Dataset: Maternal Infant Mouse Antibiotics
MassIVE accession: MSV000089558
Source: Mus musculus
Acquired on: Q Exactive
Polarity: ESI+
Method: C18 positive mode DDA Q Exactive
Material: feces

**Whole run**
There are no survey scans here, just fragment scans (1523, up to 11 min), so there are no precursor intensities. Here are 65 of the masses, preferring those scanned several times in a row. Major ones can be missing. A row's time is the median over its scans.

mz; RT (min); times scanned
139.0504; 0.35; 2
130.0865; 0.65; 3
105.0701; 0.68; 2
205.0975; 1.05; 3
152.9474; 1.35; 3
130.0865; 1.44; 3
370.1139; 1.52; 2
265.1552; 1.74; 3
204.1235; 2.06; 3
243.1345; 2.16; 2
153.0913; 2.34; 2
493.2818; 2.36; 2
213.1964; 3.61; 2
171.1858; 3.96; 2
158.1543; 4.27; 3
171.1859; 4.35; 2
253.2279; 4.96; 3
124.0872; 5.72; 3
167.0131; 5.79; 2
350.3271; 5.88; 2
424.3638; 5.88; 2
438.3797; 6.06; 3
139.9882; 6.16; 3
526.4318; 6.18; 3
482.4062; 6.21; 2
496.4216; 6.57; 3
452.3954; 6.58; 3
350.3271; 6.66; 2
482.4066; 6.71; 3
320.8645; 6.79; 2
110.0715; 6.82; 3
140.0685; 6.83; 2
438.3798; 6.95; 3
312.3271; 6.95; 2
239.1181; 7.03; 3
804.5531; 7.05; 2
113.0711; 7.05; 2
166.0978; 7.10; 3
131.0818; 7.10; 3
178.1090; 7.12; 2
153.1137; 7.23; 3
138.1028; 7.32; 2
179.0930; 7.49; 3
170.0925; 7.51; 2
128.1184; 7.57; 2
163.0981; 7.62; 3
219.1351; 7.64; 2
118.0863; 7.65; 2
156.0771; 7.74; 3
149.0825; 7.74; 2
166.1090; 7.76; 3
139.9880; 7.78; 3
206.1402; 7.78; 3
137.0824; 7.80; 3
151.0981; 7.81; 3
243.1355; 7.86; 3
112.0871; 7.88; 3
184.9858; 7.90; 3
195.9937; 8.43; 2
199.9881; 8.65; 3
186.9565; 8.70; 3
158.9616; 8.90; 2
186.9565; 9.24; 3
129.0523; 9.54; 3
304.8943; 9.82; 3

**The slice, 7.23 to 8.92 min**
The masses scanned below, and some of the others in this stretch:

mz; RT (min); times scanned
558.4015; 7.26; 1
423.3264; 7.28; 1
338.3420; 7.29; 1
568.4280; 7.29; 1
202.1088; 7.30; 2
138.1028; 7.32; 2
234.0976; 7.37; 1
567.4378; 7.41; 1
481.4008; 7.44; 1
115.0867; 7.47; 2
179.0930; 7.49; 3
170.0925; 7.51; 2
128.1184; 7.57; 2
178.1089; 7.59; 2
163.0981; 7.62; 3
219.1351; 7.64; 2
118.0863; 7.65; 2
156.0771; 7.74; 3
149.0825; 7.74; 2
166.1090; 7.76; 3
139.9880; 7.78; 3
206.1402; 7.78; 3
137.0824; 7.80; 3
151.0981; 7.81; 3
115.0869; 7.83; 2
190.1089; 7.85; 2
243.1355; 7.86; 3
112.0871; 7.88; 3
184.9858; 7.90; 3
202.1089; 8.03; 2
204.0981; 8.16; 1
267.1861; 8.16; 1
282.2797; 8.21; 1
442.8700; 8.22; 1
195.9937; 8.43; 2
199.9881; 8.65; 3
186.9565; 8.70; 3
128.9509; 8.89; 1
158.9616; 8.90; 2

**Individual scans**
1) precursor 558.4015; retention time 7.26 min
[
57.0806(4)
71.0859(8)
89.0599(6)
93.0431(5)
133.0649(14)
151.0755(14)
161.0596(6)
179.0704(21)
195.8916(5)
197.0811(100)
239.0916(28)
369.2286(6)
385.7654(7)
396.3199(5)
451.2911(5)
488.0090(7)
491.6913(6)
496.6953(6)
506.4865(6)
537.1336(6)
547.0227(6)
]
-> C30H56NO8+; most likely C30H52O8 as [M+NH4]+. No structure assigned.
Peaks:
- m/z 71.0859 C5H11+
- m/z 133.0649 C9H9O+
- m/z 151.0755 C9H11O2+
- m/z 161.0596 C10H9O2+
- m/z 179.0704 C10H11O3+
- m/z 197.0811 C10H13O4+
- m/z 239.0916 C12H15O5+
- m/z 369.2286 C20H33O6+

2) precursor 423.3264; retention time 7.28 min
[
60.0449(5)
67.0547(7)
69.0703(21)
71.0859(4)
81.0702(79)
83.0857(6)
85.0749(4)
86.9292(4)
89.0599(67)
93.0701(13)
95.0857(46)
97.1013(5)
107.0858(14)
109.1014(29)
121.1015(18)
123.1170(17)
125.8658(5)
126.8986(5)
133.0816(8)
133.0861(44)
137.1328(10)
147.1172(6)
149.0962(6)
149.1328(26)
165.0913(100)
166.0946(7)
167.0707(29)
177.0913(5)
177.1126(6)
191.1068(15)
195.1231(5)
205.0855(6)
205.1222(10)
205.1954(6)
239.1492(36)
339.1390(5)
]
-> Ion formula probably C29H43O2+.
Peaks:
- m/z 67.0547 C5H7+
- m/z 69.0703 C5H9+
- m/z 71.0859 C5H11+
- m/z 81.0702 C6H9+
- m/z 83.0857 C6H11+
- m/z 93.0701 C7H9+
- m/z 95.0857 C7H11+
- m/z 97.1013 C7H13+
- m/z 107.0858 C8H11+
- m/z 109.1014 C8H13+
- m/z 121.1015 C9H13+
- m/z 123.1170 C9H15+
- m/z 137.1328 C10H17+
- m/z 147.1172 C11H15+
- m/z 149.0962 C10H13O+
- m/z 149.1328 C11H17+
- m/z 165.0913 C10H13O2+
- m/z 177.0913 C11H13O2+
- m/z 191.1068 C12H15O2+
- m/z 205.1222 C13H17O2+
- m/z 205.1954 C15H25+

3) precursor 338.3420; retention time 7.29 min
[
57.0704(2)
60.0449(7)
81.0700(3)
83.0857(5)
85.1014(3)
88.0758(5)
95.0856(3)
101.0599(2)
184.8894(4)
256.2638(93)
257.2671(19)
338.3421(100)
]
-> Likely N-cyclohexylhexadecanamide, CCCCCCCCCCCCCCCC(=O)NC1CCCCC1 or a close isomer (C22H43NO, [M+H]+).
Peaks:
- m/z 60.0449 C2H6NO+
- m/z 83.0857 C6H11+
- m/z 88.0758 C4H10NO+
- m/z 256.2638 C16H34NO+
- m/z 338.3421 precursor

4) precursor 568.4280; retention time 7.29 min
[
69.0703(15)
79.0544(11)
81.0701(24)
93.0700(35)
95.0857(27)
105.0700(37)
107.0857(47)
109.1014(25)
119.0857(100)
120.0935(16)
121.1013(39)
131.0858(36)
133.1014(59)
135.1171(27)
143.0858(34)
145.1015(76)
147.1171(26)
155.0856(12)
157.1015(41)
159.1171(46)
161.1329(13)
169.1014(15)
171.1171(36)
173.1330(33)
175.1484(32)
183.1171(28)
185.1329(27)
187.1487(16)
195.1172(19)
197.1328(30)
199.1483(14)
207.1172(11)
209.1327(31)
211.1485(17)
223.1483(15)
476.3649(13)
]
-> Small ions: 173.1330 C13H17+, 171.1171 C13H15+, 169.1014 C13H13+, 161.1329 C12H17+, 159.1171 C12H15+, 157.1015 C12H13+, 155.0856 C12H11+, 147.1171 C11H15+, 145.1015 C11H13+, 143.0858 C11H11+, 135.1171 C10H15+, 133.1014 C10H13+, 131.0858 C10H11+, 121.1013 C9H13+, 119.0857 C9H11+, 109.1014 C8H13+, 107.0857 C8H11+, 105.0700 C8H9+, 95.0857 C7H11+, 93.0700 C7H9+, 81.0701 C6H9+, 79.0544 C6H7+, 69.0703 C5H9+.

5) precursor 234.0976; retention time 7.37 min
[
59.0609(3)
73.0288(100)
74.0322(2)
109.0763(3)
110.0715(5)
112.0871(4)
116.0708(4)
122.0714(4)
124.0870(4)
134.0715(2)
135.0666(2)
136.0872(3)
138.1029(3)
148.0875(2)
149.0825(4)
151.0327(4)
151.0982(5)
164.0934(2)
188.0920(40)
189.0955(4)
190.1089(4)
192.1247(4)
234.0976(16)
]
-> Ion formula probably C9H16NO6+. The call may need more than this one scan.
Chance of each structure for C9H15NO6 [M+H]+:
- 2-[bis(2-formyloxyethyl)amino]ethyl formate, O=COCCN(CCOC=O)CCOC=O, p=30%
- 3-[bis(2-formyloxyethyl)amino]propanoic acid, O=COCCN(CCOC=O)CCC(=O)O, p=4%
- 3-[bis(2-carboxyethyl)amino]propanoic acid, O=C(O)CCN(CCC(=O)O)CCC(=O)O, p=3%
- none of these, p=63%
Peaks:
- m/z 73.0288 C3H5O2+
- m/z 188.0920 C8H14NO4+
- m/z 234.0976 precursor

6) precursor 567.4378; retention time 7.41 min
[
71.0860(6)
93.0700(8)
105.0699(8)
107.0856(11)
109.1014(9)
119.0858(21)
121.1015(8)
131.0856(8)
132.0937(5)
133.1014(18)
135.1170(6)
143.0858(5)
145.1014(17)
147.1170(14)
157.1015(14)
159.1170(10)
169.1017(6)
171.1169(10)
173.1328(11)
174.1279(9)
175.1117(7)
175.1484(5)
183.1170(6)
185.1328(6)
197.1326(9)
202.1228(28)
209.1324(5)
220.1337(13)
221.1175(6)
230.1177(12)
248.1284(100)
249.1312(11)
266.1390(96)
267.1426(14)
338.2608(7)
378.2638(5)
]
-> Tentative formulas, best first: C32H59N2O6+, score 0.84. Top candidate: [M+NH4]+ of C32H55NO6. Under C32H59N2O6+: fragment formulas: 378.2638 C22H36NO4+, 266.1390 C14H20NO4+, 248.1284 C14H18NO3+, 230.1177 C14H16NO2+, 221.1175 C13H17O3+, 220.1337 C13H18NO2+, 209.1324 C16H17+, 202.1228 C13H16NO+, 197.1326 C15H17+, 185.1328 C14H17+, 183.1170 C14H15+, 175.1484 C13H19+, 175.1117 C12H15O+, 174.1279 C12H16N+, 173.1328 C13H17+, 171.1169 C13H15+, 169.1017 C13H13+, 159.1170 C12H15+, 157.1015 C12H13+, 147.1170 C11H15+, 145.1014 C11H13+, 143.0858 C11H11+, 135.1170 C10H15+, 133.1014 C10H13+, 131.0856 C10H11+, 121.1015 C9H13+, 119.0858 C9H11+, 109.1014 C8H13+, 107.0856 C8H11+, 105.0699 C8H9+, 93.0700 C7H9+, 71.0860 C5H11+.

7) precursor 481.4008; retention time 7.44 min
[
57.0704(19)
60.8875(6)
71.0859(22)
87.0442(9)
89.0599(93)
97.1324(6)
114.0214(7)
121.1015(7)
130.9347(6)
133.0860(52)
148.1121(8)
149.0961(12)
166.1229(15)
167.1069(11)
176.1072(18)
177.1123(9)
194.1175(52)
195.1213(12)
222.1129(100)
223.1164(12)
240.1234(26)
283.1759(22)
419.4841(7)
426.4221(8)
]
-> C28H53N2O4+; most likely C28H49NO4 as [M+NH4]+. No structure assigned.
Peaks:
- m/z 57.0704 C4H9+
- m/z 71.0859 C5H11+
- m/z 87.0442 C4H7O2+
- m/z 121.1015 C9H13+
- m/z 148.1121 C10H14N+
- m/z 149.0961 C10H13O+
- m/z 166.1229 C10H16NO+
- m/z 167.1069 C10H15O2+
- m/z 176.1072 C11H14NO+
- m/z 194.1175 C11H16NO2+
- m/z 222.1129 C12H16NO3+
- m/z 240.1234 C12H18NO4+

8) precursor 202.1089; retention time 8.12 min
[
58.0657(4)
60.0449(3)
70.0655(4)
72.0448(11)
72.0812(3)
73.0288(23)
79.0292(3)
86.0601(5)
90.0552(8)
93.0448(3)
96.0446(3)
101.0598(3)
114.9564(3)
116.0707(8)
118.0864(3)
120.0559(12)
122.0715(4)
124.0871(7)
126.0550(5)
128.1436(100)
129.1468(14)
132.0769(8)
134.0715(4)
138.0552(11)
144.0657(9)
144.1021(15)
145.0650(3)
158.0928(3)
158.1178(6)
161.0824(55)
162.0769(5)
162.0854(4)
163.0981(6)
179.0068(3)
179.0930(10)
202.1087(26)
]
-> Ion formula probably C10H12N5+. This scan alone may not settle the call. Some main peaks are unassigned, so the spectrum may be mixed.

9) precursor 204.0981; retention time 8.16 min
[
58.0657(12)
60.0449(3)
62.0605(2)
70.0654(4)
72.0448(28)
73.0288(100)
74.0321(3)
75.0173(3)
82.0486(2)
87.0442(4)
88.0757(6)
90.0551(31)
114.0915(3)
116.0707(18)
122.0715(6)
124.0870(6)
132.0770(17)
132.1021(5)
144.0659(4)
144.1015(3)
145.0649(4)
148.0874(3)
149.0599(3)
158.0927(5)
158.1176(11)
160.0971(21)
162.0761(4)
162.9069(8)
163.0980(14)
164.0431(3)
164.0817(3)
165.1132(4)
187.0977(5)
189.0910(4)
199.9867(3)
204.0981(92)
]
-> Ion formula probably C7H14N3O4+. The call may need more than this one scan.
Peaks:
- m/z 58.0657 C3H8N+
- m/z 72.0448 C3H6NO+
- m/z 73.0288 C3H5O2+
- m/z 87.0442 C4H7O2+
- m/z 88.0757 C4H10NO+
- m/z 90.0551 C3H8NO2+
- m/z 116.0707 C5H10NO2+
- m/z 122.0715 C6H8N3+
- m/z 124.0870 C6H10N3+
- m/z 132.0770 C4H10N3O2+
- m/z 132.1021 C6H14NO2+
- m/z 158.0927 C6H12N3O2+
- m/z 204.0981 precursor

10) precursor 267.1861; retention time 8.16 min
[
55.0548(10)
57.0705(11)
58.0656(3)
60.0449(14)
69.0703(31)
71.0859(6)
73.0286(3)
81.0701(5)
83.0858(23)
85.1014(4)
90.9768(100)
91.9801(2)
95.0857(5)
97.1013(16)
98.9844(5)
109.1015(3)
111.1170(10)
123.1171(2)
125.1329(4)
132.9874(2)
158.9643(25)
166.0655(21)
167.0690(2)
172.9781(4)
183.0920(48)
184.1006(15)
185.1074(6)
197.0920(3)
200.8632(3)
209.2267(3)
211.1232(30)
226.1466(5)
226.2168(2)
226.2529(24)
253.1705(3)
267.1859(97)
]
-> Ion formula probably C18H23N2+. The call may need more than this one scan.
Peaks:
- m/z 55.0548 C4H7+
- m/z 57.0705 C4H9+
- m/z 69.0703 C5H9+
- m/z 71.0859 C5H11+
- m/z 81.0701 C6H9+
- m/z 83.0858 C6H11+
- m/z 95.0857 C7H11+
- m/z 97.1013 C7H13+
- m/z 111.1170 C8H15+
- m/z 166.0655 C12H8N+
- m/z 183.0920 C12H11N2+
- m/z 184.1006 C12H12N2+•
- m/z 185.1074 C12H13N2+
- m/z 211.1232 C14H15N2+
- m/z 267.1859 precursor

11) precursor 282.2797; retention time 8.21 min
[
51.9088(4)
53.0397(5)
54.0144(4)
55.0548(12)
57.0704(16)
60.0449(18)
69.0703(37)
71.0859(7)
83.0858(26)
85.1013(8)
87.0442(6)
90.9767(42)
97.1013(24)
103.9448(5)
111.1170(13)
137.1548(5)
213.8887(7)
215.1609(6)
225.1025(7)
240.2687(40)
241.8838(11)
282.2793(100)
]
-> The ion is C18H36NO+.
Peaks:
- m/z 55.0548 C4H7+
- m/z 57.0704 C4H9+
- m/z 60.0449 C2H6NO+
- m/z 69.0703 C5H9+
- m/z 71.0859 C5H11+
- m/z 83.0858 C6H11+
- m/z 85.1013 C6H13+
- m/z 97.1013 C7H13+
- m/z 111.1170 C8H15+
- m/z 240.2687 C16H34N+
- m/z 282.2793 precursor

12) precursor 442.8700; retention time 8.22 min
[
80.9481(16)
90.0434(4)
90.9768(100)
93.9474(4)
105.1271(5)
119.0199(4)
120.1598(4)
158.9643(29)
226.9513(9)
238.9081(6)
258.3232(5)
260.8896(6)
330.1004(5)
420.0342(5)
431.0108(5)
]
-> Reads as inorganic or metal-containing ion.

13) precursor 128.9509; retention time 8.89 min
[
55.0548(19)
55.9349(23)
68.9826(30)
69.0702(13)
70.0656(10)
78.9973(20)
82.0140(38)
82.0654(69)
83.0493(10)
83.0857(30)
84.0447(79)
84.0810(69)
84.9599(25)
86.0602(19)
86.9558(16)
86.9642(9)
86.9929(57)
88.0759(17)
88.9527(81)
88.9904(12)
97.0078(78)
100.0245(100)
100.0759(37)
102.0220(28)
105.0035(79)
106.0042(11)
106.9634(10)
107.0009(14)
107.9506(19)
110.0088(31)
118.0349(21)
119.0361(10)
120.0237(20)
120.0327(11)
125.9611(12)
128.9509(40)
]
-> Losses from the precursor: CO2 to 84.9599.

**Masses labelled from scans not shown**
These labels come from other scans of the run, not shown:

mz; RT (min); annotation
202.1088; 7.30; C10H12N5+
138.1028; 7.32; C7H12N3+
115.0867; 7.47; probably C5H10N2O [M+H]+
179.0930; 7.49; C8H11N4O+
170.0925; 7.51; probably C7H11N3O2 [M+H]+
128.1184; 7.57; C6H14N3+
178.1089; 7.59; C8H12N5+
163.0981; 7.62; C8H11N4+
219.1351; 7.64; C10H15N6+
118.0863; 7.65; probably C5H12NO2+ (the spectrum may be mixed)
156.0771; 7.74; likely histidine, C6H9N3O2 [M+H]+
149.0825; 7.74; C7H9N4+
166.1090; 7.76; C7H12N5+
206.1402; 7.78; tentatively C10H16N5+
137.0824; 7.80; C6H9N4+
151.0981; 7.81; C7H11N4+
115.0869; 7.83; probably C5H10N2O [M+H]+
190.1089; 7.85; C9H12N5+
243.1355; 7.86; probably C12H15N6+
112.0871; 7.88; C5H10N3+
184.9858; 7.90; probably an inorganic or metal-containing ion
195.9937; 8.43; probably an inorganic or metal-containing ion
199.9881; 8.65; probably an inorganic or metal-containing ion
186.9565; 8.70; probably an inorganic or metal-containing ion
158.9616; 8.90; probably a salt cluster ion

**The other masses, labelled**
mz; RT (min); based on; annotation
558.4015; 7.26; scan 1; probably C30H52O8 [M+NH4]+
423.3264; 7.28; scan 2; tentatively C29H43O2+
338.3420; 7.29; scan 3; likely N-cyclohexylhexadecanamide or an isomer, C22H43NO [M+H]+, usually a lab contaminant
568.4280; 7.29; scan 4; no label
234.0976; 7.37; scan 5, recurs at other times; tentatively C9H16NO6+ (perhaps background, or a peak's tail)
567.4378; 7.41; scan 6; no label
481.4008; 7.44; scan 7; probably C28H49NO4 [M+NH4]+
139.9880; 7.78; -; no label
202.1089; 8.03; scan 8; tentatively C10H12N5+ (the spectrum may be mixed)
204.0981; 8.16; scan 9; tentatively C7H14N3O4+
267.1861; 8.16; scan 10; tentatively C18H23N2+
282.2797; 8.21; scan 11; C18H36NO+
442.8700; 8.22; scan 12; probably an inorganic or metal-containing ion
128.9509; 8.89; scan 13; no label